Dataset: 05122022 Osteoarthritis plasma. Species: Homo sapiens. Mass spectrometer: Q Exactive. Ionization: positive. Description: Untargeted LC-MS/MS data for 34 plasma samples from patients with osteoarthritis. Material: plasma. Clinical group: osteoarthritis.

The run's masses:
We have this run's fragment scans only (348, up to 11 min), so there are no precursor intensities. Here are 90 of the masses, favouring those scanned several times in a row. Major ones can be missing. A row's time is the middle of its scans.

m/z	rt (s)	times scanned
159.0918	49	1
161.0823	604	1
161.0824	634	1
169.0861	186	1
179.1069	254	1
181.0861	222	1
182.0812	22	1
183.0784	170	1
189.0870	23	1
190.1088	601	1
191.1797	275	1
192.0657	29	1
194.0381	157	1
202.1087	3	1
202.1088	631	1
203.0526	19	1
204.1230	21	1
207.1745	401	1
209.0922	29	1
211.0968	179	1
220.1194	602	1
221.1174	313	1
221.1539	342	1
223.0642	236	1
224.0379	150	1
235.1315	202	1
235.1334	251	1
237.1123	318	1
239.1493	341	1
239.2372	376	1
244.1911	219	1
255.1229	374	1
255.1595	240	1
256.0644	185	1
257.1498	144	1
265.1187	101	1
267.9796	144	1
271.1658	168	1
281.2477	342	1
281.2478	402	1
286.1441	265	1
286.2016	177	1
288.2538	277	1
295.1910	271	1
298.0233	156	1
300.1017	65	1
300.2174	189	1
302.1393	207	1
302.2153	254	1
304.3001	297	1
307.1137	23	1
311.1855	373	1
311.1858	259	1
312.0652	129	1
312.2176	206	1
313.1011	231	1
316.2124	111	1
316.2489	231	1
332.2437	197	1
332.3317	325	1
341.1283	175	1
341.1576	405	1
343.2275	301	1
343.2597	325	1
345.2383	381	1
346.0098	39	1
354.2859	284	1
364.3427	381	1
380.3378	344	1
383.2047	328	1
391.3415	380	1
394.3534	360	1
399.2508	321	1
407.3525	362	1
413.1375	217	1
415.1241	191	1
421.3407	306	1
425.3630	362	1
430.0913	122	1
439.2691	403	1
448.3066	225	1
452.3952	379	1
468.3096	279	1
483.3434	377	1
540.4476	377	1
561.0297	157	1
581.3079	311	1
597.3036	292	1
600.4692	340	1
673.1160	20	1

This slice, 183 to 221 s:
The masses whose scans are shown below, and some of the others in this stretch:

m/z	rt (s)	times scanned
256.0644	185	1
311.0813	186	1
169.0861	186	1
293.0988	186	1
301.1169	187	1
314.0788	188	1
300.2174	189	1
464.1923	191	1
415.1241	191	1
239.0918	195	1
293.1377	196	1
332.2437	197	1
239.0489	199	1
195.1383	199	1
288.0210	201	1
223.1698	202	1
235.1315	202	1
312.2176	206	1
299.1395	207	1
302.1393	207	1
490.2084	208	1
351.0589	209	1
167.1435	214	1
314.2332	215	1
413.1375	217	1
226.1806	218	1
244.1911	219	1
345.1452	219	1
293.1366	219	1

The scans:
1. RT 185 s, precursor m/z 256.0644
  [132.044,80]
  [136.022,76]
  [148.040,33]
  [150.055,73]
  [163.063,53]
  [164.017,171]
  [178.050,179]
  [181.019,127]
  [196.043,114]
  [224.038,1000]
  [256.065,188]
Likely formula C11H13NO4S ([M+H]+, ion C11H14NO4S+). Confidence 0.95.
Fragment ions: 132.044 C8H6NO+; 136.022 C7H6NS+; 150.055 C8H8NO2+; 164.017 C8H6NOS+ (loss of C3H8O3); 178.050 C9H8NO3+ (loss of C2H6OS); 181.019 C8H7NO2S+•; 196.043 C9H10NO2S+ (loss of C2H4O2); 224.038 C10H10NO3S+ (loss of CH4O); 256.065 precursor

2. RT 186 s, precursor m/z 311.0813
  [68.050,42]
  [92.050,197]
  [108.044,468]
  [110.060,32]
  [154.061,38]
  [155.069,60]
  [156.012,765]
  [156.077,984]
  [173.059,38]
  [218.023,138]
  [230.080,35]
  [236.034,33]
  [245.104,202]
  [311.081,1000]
Level 2: Sulfadimethoxine | C12H14N4O4S | [M+H]+ | COc1cc(NS(=O)(=O)c2ccc(N)cc2)nc(OC)n1 Ambiguous: Sulfadoxine (COc1ncnc(NS(=O)(=O)c2ccc(N)cc2)c1OC) fits too.
Fragment ions: 92.050 C6H6N+; 108.044 C6H6NO+; 110.060 C6H8NO+; 154.061 C6H8N3O2+; 156.012 C6H6NO2S+; 156.077 C6H10N3O2+; 218.023 C6H8N3O4S+ (loss of C6H7N); 245.104 C12H13N4O2+ (loss of H2O2S); 311.081 precursor

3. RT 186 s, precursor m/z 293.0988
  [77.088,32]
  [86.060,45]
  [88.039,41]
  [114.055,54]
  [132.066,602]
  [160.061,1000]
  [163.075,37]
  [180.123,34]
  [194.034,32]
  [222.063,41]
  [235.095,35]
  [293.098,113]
Neutral formula C10H16N2O8 ([M+H]+); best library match EDTA, SMILES O=C(O)CN(CCN(CC(=O)O)CC(=O)O)CC(=O)O.
Fragment ions: 86.060 C4H8NO+; 88.039 C3H6NO2+; 114.055 C5H8NO2+; 132.066 C5H10NO3+; 160.061 C6H10NO4+ (piece *CCN(CC(=O)O)CC(=O)O); 293.098 precursor

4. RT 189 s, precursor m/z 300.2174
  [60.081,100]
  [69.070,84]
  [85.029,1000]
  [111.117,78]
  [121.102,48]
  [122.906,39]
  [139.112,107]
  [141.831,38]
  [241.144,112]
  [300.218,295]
Lipid: CAR 9:1 (C16H29NO4, [M+H]+). Double-bond position and branching are not determined.
Fragment ions: 60.081 C3H10N+; 69.070 C5H9+; 85.029 C4H5O2+; 111.117 C8H15+; 121.102 C9H13+; 139.112 C9H15O+; 241.144 C13H21O4+ (loss of C3H9N); 300.218 precursor

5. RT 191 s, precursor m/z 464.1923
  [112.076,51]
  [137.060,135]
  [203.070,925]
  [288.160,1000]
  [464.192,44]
The ion is C23H30NO9+. Confidence 1.00. Likely class: Organooxygen compounds.
Fragment ions: 112.076 C6H10NO+; 137.060 C8H9O2+; 203.070 C12H11O3+; 288.160 C17H22NO3+; 464.192 precursor

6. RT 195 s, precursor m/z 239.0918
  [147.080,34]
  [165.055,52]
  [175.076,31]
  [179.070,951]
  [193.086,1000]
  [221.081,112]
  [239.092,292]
Level 3: related to the [M+H-H2O]+ ion of 3-hydroxy-4,6-nonadienoic acid, CCC=CC=CC(O)CC(=O)O, with +C3H2O3 (+86.0004 Da). Ion formula C12H15O5+. The scaffold is a hypothesis.
Fragment ions: 165.055 C9H9O3+ (loss of C3H6O2); 179.070 C10H11O3+ (loss of C2H4O2); 193.086 C11H13O3+ (loss of CH2O2); 221.081 C12H13O4+ (loss of H2O); 239.092 precursor

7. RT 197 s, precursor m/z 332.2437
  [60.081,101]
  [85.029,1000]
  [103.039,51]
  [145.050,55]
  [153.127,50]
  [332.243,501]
acylcarnitine; CAR 10:0;O; C17H33NO5; [M+H]+. Only the carbons, unsaturation and extra oxygens of the chain are known.
Fragment ions: 60.081 C3H10N+; 85.029 C4H5O2+; 103.039 C4H7O3+; 145.050 C6H9O4+; 153.127 C10H17O+; 332.243 precursor

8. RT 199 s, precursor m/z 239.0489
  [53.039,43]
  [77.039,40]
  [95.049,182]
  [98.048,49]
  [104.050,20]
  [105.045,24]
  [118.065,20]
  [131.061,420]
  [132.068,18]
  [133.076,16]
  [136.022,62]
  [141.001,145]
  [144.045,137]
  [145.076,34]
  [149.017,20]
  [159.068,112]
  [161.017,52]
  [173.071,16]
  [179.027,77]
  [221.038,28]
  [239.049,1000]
[M+H]+ of C10H10N2O3S; best candidate, uncertain: N-(5-methyl-1,2-oxazol-3-yl)benzenesulfonamide, Cc1cc(NS(=O)(=O)c2ccccc2)no1. Confidence 0.55. Likely class: Benzene and substituted derivatives.
Fragment ions: 53.039 C4H5+; 77.039 C6H5+; 95.049 C6H7O+; 104.050 C7H6N+; 105.045 C6H5N2+; 118.065 C8H8N+; 131.061 C8H7N2+; 136.022 C7H6NS+; 141.001 C6H5O2S+ (loss of C4H6N2O); 144.045 C9H6NO+ (loss of CH5NO2S); 145.076 C9H9N2+ (loss of CH2O3S); 149.017 C7H5N2S+ (loss of C3H6O3); 159.068 C10H9NO+•; 161.017 C8H5N2S+ (loss of C2H6O3); 179.027 C8H7N2OS+ (loss of C2H4O2); 221.038 C10H9N2O2S+ (loss of H2O); 239.049 precursor
Structure candidates for C10H10N2O3S [M+H]+, most likely first: N-(5-methyl-1,2-oxazol-3-yl)benzenesulfonamide, Cc1cc(NS(=O)(=O)c2ccccc2)no1 0.55; something else 0.45

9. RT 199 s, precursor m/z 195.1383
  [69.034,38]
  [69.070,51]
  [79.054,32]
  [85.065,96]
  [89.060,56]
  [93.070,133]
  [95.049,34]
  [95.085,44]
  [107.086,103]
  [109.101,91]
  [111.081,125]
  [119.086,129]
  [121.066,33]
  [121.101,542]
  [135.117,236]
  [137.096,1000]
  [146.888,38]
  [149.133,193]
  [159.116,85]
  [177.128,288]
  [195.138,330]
The ion is C12H19O2+. Confidence 1.00.
Fragment ions: 69.070 C5H9+; 85.065 C5H9O+; 93.070 C7H9+; 95.085 C7H11+; 107.086 C8H11+ (loss of C4H8O2); 109.101 C8H13+ (loss of C4H6O2); 111.081 C7H11O+ (loss of C5H8O); 119.086 C9H11+ (loss of C3H8O2); 121.101 C9H13+ (loss of C3H6O2); 135.117 C10H15+ (loss of C2H4O2); 137.096 C9H13O+ (loss of C3H6O); 149.133 C11H17+ (loss of CH2O2); 159.116 C12H15+ (loss of 2 H2O); 177.128 C12H17O+ (loss of H2O); 195.138 precursor

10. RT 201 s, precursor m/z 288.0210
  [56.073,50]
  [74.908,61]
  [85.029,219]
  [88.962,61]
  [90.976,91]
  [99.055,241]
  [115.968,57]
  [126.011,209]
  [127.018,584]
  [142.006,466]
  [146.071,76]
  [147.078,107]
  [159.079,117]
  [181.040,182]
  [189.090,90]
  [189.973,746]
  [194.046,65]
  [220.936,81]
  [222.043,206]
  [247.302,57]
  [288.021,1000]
Likely formula C10H10ClN3O3S ([M+H]+, ion C10H11ClN3O3S+). Confidence 0.84.
Fragment ions: 85.029 C4H5O2+; 99.055 C4H7N2O+; 126.011 C6H5ClN+; 142.006 C6H5ClNO+; 146.071 C8H8N3+; 147.078 C8H9N3+•; 159.079 C9H9N3+•; 181.040 C8H8ClN3+•; 189.090 C10H11N3O+•; 189.973 C6H5ClNO2S+ (loss of C4H6N2O); 222.043 C10H9ClN3O+ (loss of H2O2S); 288.021 precursor

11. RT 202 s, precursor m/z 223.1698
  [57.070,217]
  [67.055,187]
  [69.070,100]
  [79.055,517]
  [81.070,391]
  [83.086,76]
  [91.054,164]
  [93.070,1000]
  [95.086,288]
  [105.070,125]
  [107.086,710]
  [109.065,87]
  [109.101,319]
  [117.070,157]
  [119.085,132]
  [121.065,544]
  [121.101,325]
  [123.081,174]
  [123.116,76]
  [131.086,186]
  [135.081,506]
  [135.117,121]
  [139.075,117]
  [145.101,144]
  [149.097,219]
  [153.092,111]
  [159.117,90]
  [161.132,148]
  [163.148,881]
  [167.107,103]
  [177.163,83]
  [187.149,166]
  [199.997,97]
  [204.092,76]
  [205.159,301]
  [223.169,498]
The ion is C14H23O2+. Confidence 1.00.
Fragment ions: 57.070 C4H9+; 67.055 C5H7+; 69.070 C5H9+; 79.055 C6H7+; 81.070 C6H9+; 83.086 C6H11+; 91.054 C7H7+; 93.070 C7H9+; 95.086 C7H11+; 105.070 C8H9+; 107.086 C8H11+; 109.065 C7H9O+; 109.101 C8H13+; 117.070 C9H9+; 119.085 C9H11+; 121.065 C8H9O+; 121.101 C9H13+; 123.081 C8H11O+; 123.116 C9H15+; 135.081 C9H11O+ (loss of C5H12O); 135.117 C10H15+ (loss of C4H8O2); 139.075 C8H11O2+ (loss of C6H12); 145.101 C11H13+; 149.097 C10H13O+ (loss of C4H10O); 153.092 C9H13O2+ (loss of C5H10); 159.117 C12H15+; 161.132 C12H17+ (loss of C2H6O2); 163.148 C12H19+ (loss of C2H4O2); 167.107 C10H15O2+ (loss of C4H8); 177.163 C13H21+ (loss of CH2O2); 187.149 C14H19+ (loss of 2 H2O); 205.159 C14H21O+ (loss of H2O); 223.169 precursor

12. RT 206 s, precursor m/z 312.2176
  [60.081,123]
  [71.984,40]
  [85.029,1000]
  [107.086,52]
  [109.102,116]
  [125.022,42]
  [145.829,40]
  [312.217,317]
Best ion formula, uncertain: C17H30NO4+. Confidence 0.63.
Fragment ions: 60.081 C3H10N+; 85.029 C4H5O2+; 107.086 C8H11+; 109.102 C8H13+; 312.217 precursor

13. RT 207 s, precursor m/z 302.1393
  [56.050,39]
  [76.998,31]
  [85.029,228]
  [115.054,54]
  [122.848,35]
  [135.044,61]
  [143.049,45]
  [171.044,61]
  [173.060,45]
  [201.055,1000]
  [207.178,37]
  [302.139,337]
The ion is C17H20NO4+. Confidence 1.00.
Fragment ions: 85.029 C4H5O2+; 115.054 C9H7+; 135.044 C8H7O2+; 143.049 C10H7O+; 171.044 C11H7O2+; 173.060 C11H9O2+; 201.055 C12H9O3+; 302.139 precursor

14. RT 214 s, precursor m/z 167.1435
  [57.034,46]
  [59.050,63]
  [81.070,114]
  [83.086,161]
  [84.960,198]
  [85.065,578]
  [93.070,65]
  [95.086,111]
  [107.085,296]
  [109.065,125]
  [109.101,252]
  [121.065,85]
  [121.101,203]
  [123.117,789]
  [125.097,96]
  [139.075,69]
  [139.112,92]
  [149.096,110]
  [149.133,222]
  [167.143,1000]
The ion is C11H19O+. Confidence 1.00.
Fragment ions: 57.034 C3H5O+; 59.050 C3H7O+; 81.070 C6H9+ (loss of C5H10O); 83.086 C6H11+ (loss of C5H8O); 85.065 C5H9O+ (loss of C6H10); 93.070 C7H9+ (loss of C4H10O); 95.086 C7H11+ (loss of C4H8O); 107.085 C8H11+ (loss of C3H8O); 109.065 C7H9O+ (loss of C4H10); 109.101 C8H13+ (loss of C3H6O); 121.101 C9H13+ (loss of C2H6O); 123.117 C9H15+ (loss of C2H4O); 125.097 C8H13O+ (loss of C3H6); 139.112 C9H15O+ (loss of C2H4); 149.133 C11H17+ (loss of H2O); 167.143 precursor
Structure candidates for C11H18O [M+H]+, most likely first: 2,6,6-Trimethyl-1-cyclohexene-1-acetaldehyde, CC1=C(CC=O)C(C)(C)CCC1 0.24; something else 0.76

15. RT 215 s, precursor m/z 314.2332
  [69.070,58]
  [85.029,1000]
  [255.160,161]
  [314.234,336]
The ion is C17H32NO4+. Confidence 1.00. Likely class: Fatty Acyls.
Fragment ions: 69.070 C5H9+; 85.029 C4H5O2+; 255.160 C14H23O4+ (loss of C3H9N); 314.234 precursor

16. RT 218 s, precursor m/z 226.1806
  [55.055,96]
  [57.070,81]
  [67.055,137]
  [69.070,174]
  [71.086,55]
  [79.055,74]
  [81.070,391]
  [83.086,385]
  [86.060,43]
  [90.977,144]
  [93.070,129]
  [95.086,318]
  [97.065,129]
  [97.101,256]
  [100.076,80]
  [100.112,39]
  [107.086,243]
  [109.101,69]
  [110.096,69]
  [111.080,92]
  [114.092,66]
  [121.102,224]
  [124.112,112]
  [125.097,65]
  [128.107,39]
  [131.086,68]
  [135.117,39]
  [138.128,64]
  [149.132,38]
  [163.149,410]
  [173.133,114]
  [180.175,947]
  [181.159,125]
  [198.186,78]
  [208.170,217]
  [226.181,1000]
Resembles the [M+H-H2O]+ spectrum of FA 13:1;O2 (m/z 227.1642); the precursor differs by +HN -O. Ion formula C13H24NO2+. Suggests O replaced by NH (such as acid to amide). The link is tentative.
Fragment ions: 55.055 C4H7+; 57.070 C4H9+; 67.055 C5H7+; 69.070 C5H9+; 71.086 C5H11+; 79.055 C6H7+; 81.070 C6H9+; 83.086 C6H11+; 93.070 C7H9+; 95.086 C7H11+; 97.065 C6H9O+; 97.101 C7H13+; 100.076 C5H10NO+; 107.086 C8H11+; 109.101 C8H13+; 110.096 C7H12N+; 111.080 C7H11O+; 114.092 C6H12NO+; 121.102 C9H13+; 124.112 C8H14N+; 125.097 C8H13O+; 128.107 C7H14NO+ (loss of C6H10O); 135.117 C10H15+ (loss of C3H9NO2); 138.128 C9H16N+ (loss of C4H8O2); 163.149 C12H19+ (loss of CH5NO2); 180.175 C12H22N+ (loss of CH2O2); 181.159 C12H21O+ (loss of CH3NO); 226.181 precursor

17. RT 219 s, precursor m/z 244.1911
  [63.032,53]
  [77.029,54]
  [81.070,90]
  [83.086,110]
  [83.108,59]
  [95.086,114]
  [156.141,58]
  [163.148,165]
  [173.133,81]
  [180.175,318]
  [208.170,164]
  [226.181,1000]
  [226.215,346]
Likely formula C13H25NO3 ([M+H]+, ion C13H26NO3+). Confidence 0.93.
Fragment ions: 81.070 C6H9+; 83.086 C6H11+; 95.086 C7H11+; 163.148 C12H19+; 173.133 C13H17+; 180.175 C12H22N+ (loss of CH2O2 + H2O); 208.170 C13H22NO+ (loss of 2 H2O); 226.181 C13H24NO2+ (loss of H2O)
Structure candidates for C13H25NO3 [M+H]+, most likely first: 13-amino-13-oxotridecanoic acid, NC(=O)CCCCCCCCCCCC(=O)O (in silico) 0.08; N-Undecanoylglycine, CCCCCCCCCCC(=O)NCC(=O)O 0.05; NCCCC(=O)CCCCCCCCC(=O)O (in silico) 0.04; something else 0.83

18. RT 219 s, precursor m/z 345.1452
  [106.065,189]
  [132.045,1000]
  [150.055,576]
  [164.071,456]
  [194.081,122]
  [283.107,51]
Likely formula C18H20N2O5 ([M+H]+, ion C18H21N2O5+). Confidence 0.98.
Fragment ions: 106.065 C7H8N+; 132.045 C8H6NO+; 150.055 C8H8NO2+; 164.071 C9H10NO2+; 194.081 C10H12NO3+; 283.107 C16H15N2O3+ (loss of C2H6O2)
Structure candidates for C18H20N2O5 [M+H]+, most likely first: COC(=O)Nc1ccc(Cc2ccc(NC(=O)OCCO)cc2)cc1 (in silico) 0.19; something else 0.81

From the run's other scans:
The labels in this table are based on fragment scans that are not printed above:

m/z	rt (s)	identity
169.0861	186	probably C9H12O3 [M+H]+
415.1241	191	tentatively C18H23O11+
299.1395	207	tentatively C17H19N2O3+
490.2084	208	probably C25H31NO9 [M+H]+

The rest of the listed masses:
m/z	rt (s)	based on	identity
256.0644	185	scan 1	probably C11H13NO4S [M+H]+
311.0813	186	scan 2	putatively Sulfadimethoxine or an isomer, C12H14N4O4S [M+H]+, often an added standard
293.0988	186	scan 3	putatively EDTA, C10H16N2O8 [M+H]+, usually a lab contaminant
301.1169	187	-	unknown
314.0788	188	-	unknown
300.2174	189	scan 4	CAR 9:1, C16H29NO4 [M+H]+
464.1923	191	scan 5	C23H30NO9+
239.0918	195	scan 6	C12H15O5+
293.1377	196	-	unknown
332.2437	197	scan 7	CAR 10:0;O, C17H33NO5 [M+H]+
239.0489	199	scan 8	tentatively N-(5-methyl-1,2-oxazol-3-yl)benzenesulfonamide, C10H10N2O3S [M+H]+
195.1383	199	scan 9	C12H19O2+
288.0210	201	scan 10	probably C10H10ClN3O3S [M+H]+
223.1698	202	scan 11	C14H23O2+
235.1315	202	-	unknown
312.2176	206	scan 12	tentatively C17H30NO4+
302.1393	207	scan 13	C17H20NO4+
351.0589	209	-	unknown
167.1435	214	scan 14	C11H19O+
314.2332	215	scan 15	C17H32NO4+
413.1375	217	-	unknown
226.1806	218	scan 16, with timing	probably [M+H-H2O]+ of the molecule that gives 244.1911 (C13H25NO3)
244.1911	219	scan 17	probably C13H25NO3 [M+H]+
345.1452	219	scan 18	probably C18H20N2O5 [M+H]+
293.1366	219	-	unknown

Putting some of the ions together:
- At 219 s, 2 masses probably come from one molecule, C13H25NO3: 244.1911 [M+H]+ and 226.1806 [M+H-H2O]+.